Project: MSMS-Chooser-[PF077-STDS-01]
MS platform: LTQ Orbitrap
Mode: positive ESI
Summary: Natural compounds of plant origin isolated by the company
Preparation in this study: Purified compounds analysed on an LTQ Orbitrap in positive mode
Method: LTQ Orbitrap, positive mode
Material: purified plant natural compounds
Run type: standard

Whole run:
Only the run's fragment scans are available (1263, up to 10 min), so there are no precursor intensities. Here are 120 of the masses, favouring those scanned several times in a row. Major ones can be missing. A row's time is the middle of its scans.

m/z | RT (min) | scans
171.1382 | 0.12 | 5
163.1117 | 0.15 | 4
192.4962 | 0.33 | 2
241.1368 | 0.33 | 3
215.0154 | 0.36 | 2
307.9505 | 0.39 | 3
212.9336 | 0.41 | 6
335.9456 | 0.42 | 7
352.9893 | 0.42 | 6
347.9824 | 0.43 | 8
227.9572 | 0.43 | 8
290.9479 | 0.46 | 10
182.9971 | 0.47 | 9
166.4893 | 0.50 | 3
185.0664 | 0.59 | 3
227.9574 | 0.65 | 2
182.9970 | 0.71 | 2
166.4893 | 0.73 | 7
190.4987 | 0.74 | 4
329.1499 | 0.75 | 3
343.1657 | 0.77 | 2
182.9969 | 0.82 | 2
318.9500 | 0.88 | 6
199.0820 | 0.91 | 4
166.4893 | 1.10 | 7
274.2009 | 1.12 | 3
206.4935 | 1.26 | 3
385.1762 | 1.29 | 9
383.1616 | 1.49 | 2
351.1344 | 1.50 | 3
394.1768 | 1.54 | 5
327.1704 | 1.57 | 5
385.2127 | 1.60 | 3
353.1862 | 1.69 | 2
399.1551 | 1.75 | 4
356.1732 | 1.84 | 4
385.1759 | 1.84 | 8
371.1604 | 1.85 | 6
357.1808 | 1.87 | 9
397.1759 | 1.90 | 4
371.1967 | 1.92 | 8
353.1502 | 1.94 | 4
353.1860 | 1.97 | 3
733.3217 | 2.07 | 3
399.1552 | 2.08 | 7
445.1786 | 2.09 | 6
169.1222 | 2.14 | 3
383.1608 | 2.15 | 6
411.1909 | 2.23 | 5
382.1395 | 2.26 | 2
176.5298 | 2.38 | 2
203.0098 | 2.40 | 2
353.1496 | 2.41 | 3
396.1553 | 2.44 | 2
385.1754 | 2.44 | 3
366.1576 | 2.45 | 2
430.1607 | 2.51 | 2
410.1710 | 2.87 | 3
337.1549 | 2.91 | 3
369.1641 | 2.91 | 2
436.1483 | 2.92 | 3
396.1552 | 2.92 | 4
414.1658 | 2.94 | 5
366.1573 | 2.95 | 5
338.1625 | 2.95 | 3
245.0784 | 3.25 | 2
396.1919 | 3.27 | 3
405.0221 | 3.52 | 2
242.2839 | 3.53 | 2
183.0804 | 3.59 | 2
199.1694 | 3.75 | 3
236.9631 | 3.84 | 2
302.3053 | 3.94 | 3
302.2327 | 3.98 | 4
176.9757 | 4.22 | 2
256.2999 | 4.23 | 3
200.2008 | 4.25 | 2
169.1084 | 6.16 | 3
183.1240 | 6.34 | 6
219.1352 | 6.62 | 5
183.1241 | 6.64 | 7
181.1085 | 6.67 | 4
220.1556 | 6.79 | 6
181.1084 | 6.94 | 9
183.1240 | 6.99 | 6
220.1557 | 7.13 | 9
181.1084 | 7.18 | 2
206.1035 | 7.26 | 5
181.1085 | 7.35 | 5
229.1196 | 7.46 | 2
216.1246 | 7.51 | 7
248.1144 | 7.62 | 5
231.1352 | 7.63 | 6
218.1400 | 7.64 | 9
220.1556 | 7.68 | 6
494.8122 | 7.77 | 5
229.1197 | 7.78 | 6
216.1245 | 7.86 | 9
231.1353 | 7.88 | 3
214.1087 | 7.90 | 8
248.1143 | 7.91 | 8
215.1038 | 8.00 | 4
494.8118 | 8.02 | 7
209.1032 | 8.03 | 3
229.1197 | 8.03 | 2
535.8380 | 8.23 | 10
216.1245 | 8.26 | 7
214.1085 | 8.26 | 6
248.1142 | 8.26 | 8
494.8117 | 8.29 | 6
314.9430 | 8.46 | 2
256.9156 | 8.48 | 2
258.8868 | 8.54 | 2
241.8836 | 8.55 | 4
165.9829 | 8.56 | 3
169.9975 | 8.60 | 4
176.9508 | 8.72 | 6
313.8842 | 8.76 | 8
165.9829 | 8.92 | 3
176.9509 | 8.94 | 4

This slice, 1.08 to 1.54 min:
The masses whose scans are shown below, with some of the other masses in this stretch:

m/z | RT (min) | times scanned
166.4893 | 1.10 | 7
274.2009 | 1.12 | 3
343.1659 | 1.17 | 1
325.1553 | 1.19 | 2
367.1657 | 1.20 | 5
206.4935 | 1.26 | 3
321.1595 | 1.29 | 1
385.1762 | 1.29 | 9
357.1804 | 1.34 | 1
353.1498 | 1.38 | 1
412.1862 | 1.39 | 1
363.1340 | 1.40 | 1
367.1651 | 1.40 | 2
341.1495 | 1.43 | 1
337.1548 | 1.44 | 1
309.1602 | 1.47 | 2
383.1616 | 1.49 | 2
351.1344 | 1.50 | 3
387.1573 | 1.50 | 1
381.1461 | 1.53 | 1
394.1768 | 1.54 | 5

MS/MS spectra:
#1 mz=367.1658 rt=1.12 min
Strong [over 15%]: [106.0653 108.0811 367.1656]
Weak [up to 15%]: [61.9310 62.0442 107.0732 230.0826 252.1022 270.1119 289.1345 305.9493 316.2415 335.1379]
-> Likely picralinal, CC=C1CN2C3CC45c6ccccc6NC4(O3)C2CC1C5(C=O)C(=O)OC or a close isomer (C21H22N2O4, [M+H]+). Class: Corynanthean-type alkaloids.
Structure candidates for C21H22N2O4 [M+H]+, most likely first: picralinal, CC=C1CN2C3CC45c6ccccc6NC4(O3)C2CC1C5(C=O)C(=O)OC 31% | none of these 69%
Peak formulas, by exact mass: 106.0653 = C7H8N+ | 108.0811 = C7H10N+ | 230.0826 = C13H12NO3+ | 252.1022 = C16H14NO2+ | 270.1119 = C16H16NO3+ loss of C5H7NO | 289.1345 = C19H17N2O+ loss of C2H6O3 | 335.1379 = C20H19N2O3+ loss of CH4O | 367.1656 = C21H23N2O4+ precursor

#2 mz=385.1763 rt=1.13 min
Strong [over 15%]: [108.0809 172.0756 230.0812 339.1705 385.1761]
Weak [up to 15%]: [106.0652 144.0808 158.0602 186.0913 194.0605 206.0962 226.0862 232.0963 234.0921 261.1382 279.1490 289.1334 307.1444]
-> C21H25N2O5+; most likely C21H24N2O5 as [M+H]+. No structure assigned.
Peak formulas, by exact mass: 106.0652 = C7H8N+ | 108.0809 = C7H10N+ | 144.0808 = C10H10N+ | 158.0602 = C10H8NO+ | 172.0756 = C11H10NO+ | 186.0913 = C12H12NO+ | 194.0605 = C13H8NO+ | 206.0962 = C15H12N+ | 226.0862 = C14H12NO2+ | 230.0812 = C13H12NO3+ | 232.0963 = C13H14NO3+ | 234.0921 = C16H12NO+ | 261.1382 = C18H17N2+ | 279.1490 = C18H19N2O+ | 289.1334 = C19H17N2O+ | 307.1444 = C19H19N2O2+ loss of C2H6O3 | 339.1705 = C20H23N2O3+ loss of CH2O2 | 385.1761 = C21H25N2O5+ precursor

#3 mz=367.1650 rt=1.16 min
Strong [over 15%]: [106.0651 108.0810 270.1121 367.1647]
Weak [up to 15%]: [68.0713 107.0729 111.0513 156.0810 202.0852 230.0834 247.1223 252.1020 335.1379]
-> Likely picralinal, CC=C1CN2C3CC45c6ccccc6NC4(O3)C2CC1C5(C=O)C(=O)OC or a close isomer (C21H22N2O4, [M+H]+). Class: Corynanthean-type alkaloids.
Structure candidates for C21H22N2O4 [M+H]+, most likely first: picralinal, CC=C1CN2C3CC45c6ccccc6NC4(O3)C2CC1C5(C=O)C(=O)OC 31% | none of these 69%
Peak formulas, by exact mass: 106.0651 = C7H8N+ | 108.0810 = C7H10N+ | 156.0810 = C11H10N+ | 202.0852 = C12H12NO2+ | 247.1223 = C17H15N2+ | 252.1020 = C16H14NO2+ | 270.1121 = C16H16NO3+ loss of C5H7NO | 335.1379 = C20H19N2O3+ loss of CH4O | 367.1647 = C21H23N2O4+ precursor

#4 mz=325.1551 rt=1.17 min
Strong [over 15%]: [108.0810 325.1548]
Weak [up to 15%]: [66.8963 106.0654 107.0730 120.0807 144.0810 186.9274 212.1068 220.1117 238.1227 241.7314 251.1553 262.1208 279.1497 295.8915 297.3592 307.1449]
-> Ion formula C19H21N2O3+; adduct and structure open.
Peak formulas, by exact mass: 106.0654 = C7H8N+ | 108.0810 = C7H10N+ | 120.0807 = C8H10N+ | 144.0810 = C10H10N+ | 212.1068 = C14H14NO+ | 220.1117 = C16H14N+ | 238.1227 = C16H16NO+ loss of C3H5NO2 | 251.1553 = C17H19N2+ loss of C2H2O3 | 262.1208 = C18H16NO+ loss of CH5NO2 | 279.1497 = C18H19N2O+ loss of CH2O2 | 307.1449 = C19H19N2O2+ loss of H2O | 325.1548 = C19H21N2O3+ precursor

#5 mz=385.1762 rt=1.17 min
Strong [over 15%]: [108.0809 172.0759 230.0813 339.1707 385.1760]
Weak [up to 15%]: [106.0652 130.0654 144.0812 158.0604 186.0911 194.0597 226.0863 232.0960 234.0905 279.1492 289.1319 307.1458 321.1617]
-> C21H25N2O5+; most likely C21H24N2O5 as [M+H]+. No structure assigned.
Peak formulas, by exact mass: 106.0652 = C7H8N+ | 108.0809 = C7H10N+ | 130.0654 = C9H8N+ | 144.0812 = C10H10N+ | 158.0604 = C10H8NO+ | 172.0759 = C11H10NO+ | 186.0911 = C12H12NO+ | 194.0597 = C13H8NO+ | 226.0863 = C14H12NO2+ | 230.0813 = C13H12NO3+ | 232.0960 = C13H14NO3+ | 234.0905 = C16H12NO+ | 279.1492 = C18H19N2O+ | 289.1319 = C19H17N2O+ | 307.1458 = C19H19N2O2+ loss of C2H6O3 | 321.1617 = C20H21N2O2+ loss of CH2O2 + H2O | 339.1707 = C20H23N2O3+ loss of CH2O2 | 385.1760 = C21H25N2O5+ precursor

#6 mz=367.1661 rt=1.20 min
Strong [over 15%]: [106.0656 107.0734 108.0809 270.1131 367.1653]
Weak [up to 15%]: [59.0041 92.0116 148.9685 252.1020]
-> Likely picralinal, CC=C1CN2C3CC45c6ccccc6NC4(O3)C2CC1C5(C=O)C(=O)OC or a close isomer (C21H22N2O4, [M+H]+). Class: Corynanthean-type alkaloids.
Structure candidates for C21H22N2O4 [M+H]+, most likely first: picralinal, CC=C1CN2C3CC45c6ccccc6NC4(O3)C2CC1C5(C=O)C(=O)OC 31% | none of these 69%
Peak formulas, by exact mass: 106.0656 = C7H8N+ | 108.0809 = C7H10N+ | 252.1020 = C16H14NO2+ | 270.1131 = C16H16NO3+ loss of C5H7NO | 367.1653 = C21H23N2O4+ precursor

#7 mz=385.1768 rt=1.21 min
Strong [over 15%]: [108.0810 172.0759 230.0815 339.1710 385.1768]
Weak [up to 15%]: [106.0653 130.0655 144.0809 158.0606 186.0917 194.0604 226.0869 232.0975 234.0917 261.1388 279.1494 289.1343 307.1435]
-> C21H25N2O5+; most likely C21H24N2O5 as [M+H]+. No structure assigned.
Peak formulas, by exact mass: 106.0653 = C7H8N+ | 108.0810 = C7H10N+ | 130.0655 = C9H8N+ | 144.0809 = C10H10N+ | 158.0606 = C10H8NO+ | 172.0759 = C11H10NO+ | 186.0917 = C12H12NO+ | 194.0604 = C13H8NO+ | 226.0869 = C14H12NO2+ | 230.0815 = C13H12NO3+ | 232.0975 = C13H14NO3+ | 234.0917 = C16H12NO+ | 261.1388 = C18H17N2+ | 279.1494 = C18H19N2O+ | 289.1343 = C19H17N2O+ | 307.1435 = C19H19N2O2+ loss of C2H6O3 | 339.1710 = C20H23N2O3+ loss of CH2O2 | 385.1768 = C21H25N2O5+ precursor

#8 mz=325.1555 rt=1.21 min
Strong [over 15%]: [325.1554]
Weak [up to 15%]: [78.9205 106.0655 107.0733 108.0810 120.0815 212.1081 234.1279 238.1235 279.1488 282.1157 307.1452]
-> Ion formula C19H21N2O3+; adduct and structure open.
Peak formulas, by exact mass: 106.0655 = C7H8N+ | 108.0810 = C7H10N+ | 120.0815 = C8H10N+ | 212.1081 = C14H14NO+ | 234.1279 = C17H16N+ loss of C2H5NO3 | 238.1235 = C16H16NO+ loss of C3H5NO2 | 279.1488 = C18H19N2O+ loss of CH2O2 | 307.1452 = C19H19N2O2+ loss of H2O | 325.1554 = C19H21N2O3+ precursor

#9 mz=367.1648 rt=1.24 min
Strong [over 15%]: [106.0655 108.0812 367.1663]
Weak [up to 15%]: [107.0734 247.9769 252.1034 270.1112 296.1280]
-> Likely picralinal, CC=C1CN2C3CC45c6ccccc6NC4(O3)C2CC1C5(C=O)C(=O)OC or a close isomer (C21H22N2O4, [M+H]+). Class: Corynanthean-type alkaloids.
Structure candidates for C21H22N2O4 [M+H]+, most likely first: picralinal, CC=C1CN2C3CC45c6ccccc6NC4(O3)C2CC1C5(C=O)C(=O)OC 31% | none of these 69%
Peak formulas, by exact mass: 106.0655 = C7H8N+ | 108.0812 = C7H10N+ | 252.1034 = C16H14NO2+ | 270.1112 = C16H16NO3+ loss of C5H7NO | 296.1280 = C18H18NO3+ loss of C3H5NO | 367.1663 = C21H23N2O4+ precursor

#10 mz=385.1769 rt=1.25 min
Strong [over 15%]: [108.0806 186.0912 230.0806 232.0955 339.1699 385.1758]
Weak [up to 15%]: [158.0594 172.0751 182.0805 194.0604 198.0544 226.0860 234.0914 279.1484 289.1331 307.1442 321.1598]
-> C21H25N2O5+; most likely C21H24N2O5 as [M+H]+. No structure assigned.
Peak formulas, by exact mass: 108.0806 = C7H10N+ | 158.0594 = C10H8NO+ | 172.0751 = C11H10NO+ | 182.0805 = C9H12NO3+ | 186.0912 = C12H12NO+ | 194.0604 = C13H8NO+ | 198.0544 = C12H8NO2+ | 226.0860 = C14H12NO2+ | 230.0806 = C13H12NO3+ | 232.0955 = C13H14NO3+ | 234.0914 = C16H12NO+ | 279.1484 = C18H19N2O+ | 289.1331 = C19H17N2O+ | 307.1442 = C19H19N2O2+ loss of C2H6O3 | 321.1598 = C20H21N2O2+ loss of CH2O2 + H2O | 339.1699 = C20H23N2O3+ loss of CH2O2 | 385.1758 = C21H25N2O5+ precursor

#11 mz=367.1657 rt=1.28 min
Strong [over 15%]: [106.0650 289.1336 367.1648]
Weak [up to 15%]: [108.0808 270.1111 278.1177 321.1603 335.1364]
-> Likely picralinal, CC=C1CN2C3CC45c6ccccc6NC4(O3)C2CC1C5(C=O)C(=O)OC (C21H22N2O4, [M+H]+).
Structure candidates for C21H22N2O4 [M+H]+, most likely first: picralinal, CC=C1CN2C3CC45c6ccccc6NC4(O3)C2CC1C5(C=O)C(=O)OC 75% | none of these 25%
Peak formulas, by exact mass: 106.0650 = C7H8N+ | 108.0808 = C7H10N+ | 270.1111 = C16H16NO3+ loss of C5H7NO | 278.1177 = C18H16NO2+ loss of C3H7NO2 | 289.1336 = C19H17N2O+ loss of C2H6O3 | 321.1603 = C20H21N2O2+ loss of CH2O2 | 335.1364 = C20H19N2O3+ loss of CH4O | 367.1648 = C21H23N2O4+ precursor

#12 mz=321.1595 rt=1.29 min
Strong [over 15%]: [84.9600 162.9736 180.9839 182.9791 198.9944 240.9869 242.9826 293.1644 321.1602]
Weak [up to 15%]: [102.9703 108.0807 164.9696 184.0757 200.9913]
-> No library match. Formula: undetermined. Losses from the precursor: CO to 293.1644. Low-mass fragments fit 108.0807 C7H10N+.

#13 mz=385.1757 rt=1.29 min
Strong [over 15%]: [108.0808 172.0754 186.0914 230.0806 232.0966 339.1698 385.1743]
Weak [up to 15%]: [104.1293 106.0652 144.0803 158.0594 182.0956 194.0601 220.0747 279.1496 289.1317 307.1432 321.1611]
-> C21H25N2O5+; most likely C21H24N2O5 as [M+H]+. No structure assigned.
Peak formulas, by exact mass: 106.0652 = C7H8N+ | 108.0808 = C7H10N+ | 144.0803 = C10H10N+ | 158.0594 = C10H8NO+ | 172.0754 = C11H10NO+ | 182.0956 = C13H12N+ | 186.0914 = C12H12NO+ | 194.0601 = C13H8NO+ | 220.0747 = C15H10NO+ | 230.0806 = C13H12NO3+ | 232.0966 = C13H14NO3+ | 279.1496 = C18H19N2O+ | 289.1317 = C19H17N2O+ | 307.1432 = C19H19N2O2+ loss of C2H6O3 | 321.1611 = C20H21N2O2+ loss of CH2O2 + H2O | 339.1698 = C20H23N2O3+ loss of CH2O2 | 385.1743 = C21H25N2O5+ precursor

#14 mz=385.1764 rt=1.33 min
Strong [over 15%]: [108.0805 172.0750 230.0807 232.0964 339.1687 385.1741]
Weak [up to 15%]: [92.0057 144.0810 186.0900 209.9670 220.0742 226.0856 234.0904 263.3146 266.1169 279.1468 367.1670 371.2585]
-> C21H25N2O5+; most likely C21H24N2O5 as [M+H]+. No structure assigned.
Peak formulas, by exact mass: 108.0805 = C7H10N+ | 144.0810 = C10H10N+ | 172.0750 = C11H10NO+ | 186.0900 = C12H12NO+ | 220.0742 = C15H10NO+ | 226.0856 = C14H12NO2+ | 230.0807 = C13H12NO3+ | 232.0964 = C13H14NO3+ | 234.0904 = C16H12NO+ | 266.1169 = C17H16NO2+ | 339.1687 = C20H23N2O3+ loss of CH2O2 | 367.1670 = C21H23N2O4+ loss of H2O | 385.1741 = C21H25N2O5+ precursor

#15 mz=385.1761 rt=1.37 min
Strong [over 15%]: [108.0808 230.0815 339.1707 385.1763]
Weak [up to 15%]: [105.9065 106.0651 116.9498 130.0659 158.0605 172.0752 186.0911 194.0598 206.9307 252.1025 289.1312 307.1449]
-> C21H25N2O5+; most likely C21H24N2O5 as [M+H]+. No structure assigned.
Peak formulas, by exact mass: 106.0651 = C7H8N+ | 108.0808 = C7H10N+ | 130.0659 = C9H8N+ | 158.0605 = C10H8NO+ | 172.0752 = C11H10NO+ | 186.0911 = C12H12NO+ | 194.0598 = C13H8NO+ | 230.0815 = C13H12NO3+ | 252.1025 = C16H14NO2+ | 307.1449 = C19H19N2O2+ loss of C2H6O3 | 339.1707 = C20H23N2O3+ loss of CH2O2 | 385.1763 = C21H25N2O5+ precursor

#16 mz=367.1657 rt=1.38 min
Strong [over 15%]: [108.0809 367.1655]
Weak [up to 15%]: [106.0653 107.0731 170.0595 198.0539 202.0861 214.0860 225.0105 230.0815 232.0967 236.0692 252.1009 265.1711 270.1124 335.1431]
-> Likely picralinal, CC=C1CN2C3CC45c6ccccc6NC4(O3)C2CC1C5(C=O)C(=O)OC or a close isomer (C21H22N2O4, [M+H]+).
Structure candidates for C21H22N2O4 [M+H]+, most likely first: picralinal, CC=C1CN2C3CC45c6ccccc6NC4(O3)C2CC1C5(C=O)C(=O)OC 30% | none of these 70%
Peak formulas, by exact mass: 106.0653 = C7H8N+ | 108.0809 = C7H10N+ | 170.0595 = C11H8NO+ | 198.0539 = C12H8NO2+ | 202.0861 = C12H12NO2+ | 214.0860 = C13H12NO2+ | 230.0815 = C13H12NO3+ | 232.0967 = C13H14NO3+ | 236.0692 = C15H10NO2+ | 252.1009 = C16H14NO2+ | 265.1711 = C18H21N2+ | 270.1124 = C16H16NO3+ loss of C5H7NO | 367.1655 = C21H23N2O4+ precursor

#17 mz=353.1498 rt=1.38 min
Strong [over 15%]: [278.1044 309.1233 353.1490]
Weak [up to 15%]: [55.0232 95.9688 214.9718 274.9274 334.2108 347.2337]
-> Ion formula C20H21N2O4+; adduct and structure open.
Peak formulas, by exact mass: 309.1233 = C18H17N2O3+ loss of C2H4O | 353.1490 = C20H21N2O4+ precursor

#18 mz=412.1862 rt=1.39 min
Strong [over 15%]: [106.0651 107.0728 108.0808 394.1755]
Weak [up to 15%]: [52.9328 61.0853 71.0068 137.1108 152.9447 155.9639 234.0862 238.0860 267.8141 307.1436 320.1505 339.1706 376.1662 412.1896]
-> Best ion formula, uncertain: C22H26N3O5+.
Peak formulas, by exact mass: 106.0651 = C7H8N+ | 108.0808 = C7H10N+ | 234.0862 = C11H12N3O3+ | 238.0860 = C15H12NO2+ | 307.1436 = C19H19N2O2+ | 320.1505 = C17H22NO5+ loss of C5H4N2 | 339.1706 = C20H23N2O3+ loss of C2H3NO2 | 376.1662 = C22H22N3O3+ loss of 2 H2O | 394.1755 = C22H24N3O4+ loss of H2O | 412.1896 = C22H26N3O5+ precursor

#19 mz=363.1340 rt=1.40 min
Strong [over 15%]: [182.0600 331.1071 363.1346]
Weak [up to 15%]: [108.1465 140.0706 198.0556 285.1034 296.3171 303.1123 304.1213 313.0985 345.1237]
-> C21H19N2O4+; most likely C21H18N2O4 as [M+H]+. No structure assigned.
Peak formulas, by exact mass: 140.0706 = C7H10NO2+ | 182.0600 = C12H8NO+ | 198.0556 = C12H8NO2+ | 285.1034 = C19H13N2O+ loss of C2H6O3 | 303.1123 = C19H15N2O2+ loss of C2H4O2 | 313.0985 = C20H13N2O2+ | 331.1071 = C20H15N2O3+ loss of CH4O | 345.1237 = C21H17N2O3+ loss of H2O | 363.1346 = C21H19N2O4+ precursor

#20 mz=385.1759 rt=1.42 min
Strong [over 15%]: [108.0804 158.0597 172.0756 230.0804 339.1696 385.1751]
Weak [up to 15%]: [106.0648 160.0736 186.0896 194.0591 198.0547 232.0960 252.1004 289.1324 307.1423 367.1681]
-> C21H25N2O5+; most likely C21H24N2O5 as [M+H]+. No structure assigned.
Peak formulas, by exact mass: 106.0648 = C7H8N+ | 108.0804 = C7H10N+ | 158.0597 = C10H8NO+ | 172.0756 = C11H10NO+ | 186.0896 = C12H12NO+ | 194.0591 = C13H8NO+ | 198.0547 = C12H8NO2+ | 230.0804 = C13H12NO3+ | 232.0960 = C13H14NO3+ | 252.1004 = C16H14NO2+ | 289.1324 = C19H17N2O+ | 307.1423 = C19H19N2O2+ loss of C2H6O3 | 339.1696 = C20H23N2O3+ loss of CH2O2 | 367.1681 = C21H23N2O4+ loss of H2O | 385.1751 = C21H25N2O5+ precursor

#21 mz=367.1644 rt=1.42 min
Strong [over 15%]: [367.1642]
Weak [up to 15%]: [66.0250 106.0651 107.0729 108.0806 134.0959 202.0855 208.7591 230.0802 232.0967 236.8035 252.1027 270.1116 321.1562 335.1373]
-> Likely picralinal, CC=C1CN2C3CC45c6ccccc6NC4(O3)C2CC1C5(C=O)C(=O)OC or a close isomer (C21H22N2O4, [M+H]+). Class: Corynanthean-type alkaloids.
Structure candidates for C21H22N2O4 [M+H]+, most likely first: picralinal, CC=C1CN2C3CC45c6ccccc6NC4(O3)C2CC1C5(C=O)C(=O)OC 30% | none of these 70%
Peak formulas, by exact mass: 106.0651 = C7H8N+ | 108.0806 = C7H10N+ | 134.0959 = C9H12N+ | 202.0855 = C12H12NO2+ | 230.0802 = C13H12NO3+ | 232.0967 = C13H14NO3+ | 252.1027 = C16H14NO2+ | 270.1116 = C16H16NO3+ loss of C5H7NO | 335.1373 = C20H19N2O3+ loss of CH4O | 367.1642 = C21H23N2O4+ precursor

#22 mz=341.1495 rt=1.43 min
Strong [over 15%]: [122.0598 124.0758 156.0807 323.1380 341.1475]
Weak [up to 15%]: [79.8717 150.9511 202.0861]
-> Best ion formula, uncertain: C19H21N2O4+.
Peak formulas, by exact mass: 122.0598 = C7H8NO+ | 124.0758 = C7H10NO+ | 156.0807 = C11H10N+ | 202.0861 = C12H12NO2+ | 323.1380 = C19H19N2O3+ loss of H2O | 341.1475 = C19H21N2O4+ precursor

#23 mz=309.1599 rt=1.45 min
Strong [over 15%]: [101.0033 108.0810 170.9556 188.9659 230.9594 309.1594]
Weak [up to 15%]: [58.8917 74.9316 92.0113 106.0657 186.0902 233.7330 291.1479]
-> C19H21N2O2+; most likely C19H20N2O2 as [M+H]+. No structure assigned.

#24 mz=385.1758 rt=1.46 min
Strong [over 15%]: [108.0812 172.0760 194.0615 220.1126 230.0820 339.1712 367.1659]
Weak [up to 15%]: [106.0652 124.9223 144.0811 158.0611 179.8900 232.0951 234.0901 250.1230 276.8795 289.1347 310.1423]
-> C21H25N2O5+; most likely C21H24N2O5 as [M+H]+. No structure assigned.
Peak formulas, by exact mass: 106.0652 = C7H8N+ | 108.0812 = C7H10N+ | 144.0811 = C10H10N+ | 158.0611 = C10H8NO+ | 172.0760 = C11H10NO+ | 194.0615 = C13H8NO+ | 220.1126 = C16H14N+ | 230.0820 = C13H12NO3+ | 232.0951 = C13H14NO3+ | 234.0901 = C16H12NO+ | 250.1230 = C17H16NO+ | 289.1347 = C19H17N2O+ | 310.1423 = C19H20NO3+ loss of C2H5NO2 | 339.1712 = C20H23N2O3+ loss of CH2O2 | 367.1659 = C21H23N2O4+ loss of H2O

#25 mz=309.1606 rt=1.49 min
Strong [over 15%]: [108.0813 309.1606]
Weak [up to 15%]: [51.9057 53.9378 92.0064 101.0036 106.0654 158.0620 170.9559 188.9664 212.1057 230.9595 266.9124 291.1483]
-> C19H21N2O2+; most likely C19H20N2O2 as [M+H]+. No structure assigned.

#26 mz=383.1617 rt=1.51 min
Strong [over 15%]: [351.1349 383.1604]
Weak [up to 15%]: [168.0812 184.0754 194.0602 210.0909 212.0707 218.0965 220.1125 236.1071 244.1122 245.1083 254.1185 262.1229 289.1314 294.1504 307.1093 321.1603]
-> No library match. Formula candidates: C21H23N2O5+, score 0.21. Losses from the precursor: CH4O to 351.1349, C5H7NO3 to 254.1185.

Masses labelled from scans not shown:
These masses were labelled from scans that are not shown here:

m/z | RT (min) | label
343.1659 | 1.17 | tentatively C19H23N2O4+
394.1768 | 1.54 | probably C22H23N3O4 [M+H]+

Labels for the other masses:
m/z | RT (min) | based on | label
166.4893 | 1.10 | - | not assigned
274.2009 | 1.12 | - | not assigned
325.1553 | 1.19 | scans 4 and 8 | C19H21N2O3+
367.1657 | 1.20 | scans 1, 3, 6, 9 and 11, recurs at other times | likely picralinal or an isomer, C21H22N2O4 [M+H]+ (perhaps background, or a peak's tail)
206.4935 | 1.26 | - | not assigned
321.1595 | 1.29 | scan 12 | not assigned
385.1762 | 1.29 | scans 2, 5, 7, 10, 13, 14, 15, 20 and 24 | probably C21H24N2O5 [M+H]+
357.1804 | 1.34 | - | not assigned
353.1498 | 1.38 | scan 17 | C20H21N2O4+
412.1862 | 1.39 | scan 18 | tentatively C22H26N3O5+
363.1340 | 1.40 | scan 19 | probably C21H18N2O4 [M+H]+
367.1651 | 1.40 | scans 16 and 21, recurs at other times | likely picralinal or an isomer, C21H22N2O4 [M+H]+ (perhaps background, or a peak's tail)
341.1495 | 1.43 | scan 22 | tentatively C19H21N2O4+
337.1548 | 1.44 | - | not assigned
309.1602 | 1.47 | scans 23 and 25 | probably C19H20N2O2 [M+H]+
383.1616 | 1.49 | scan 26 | not assigned
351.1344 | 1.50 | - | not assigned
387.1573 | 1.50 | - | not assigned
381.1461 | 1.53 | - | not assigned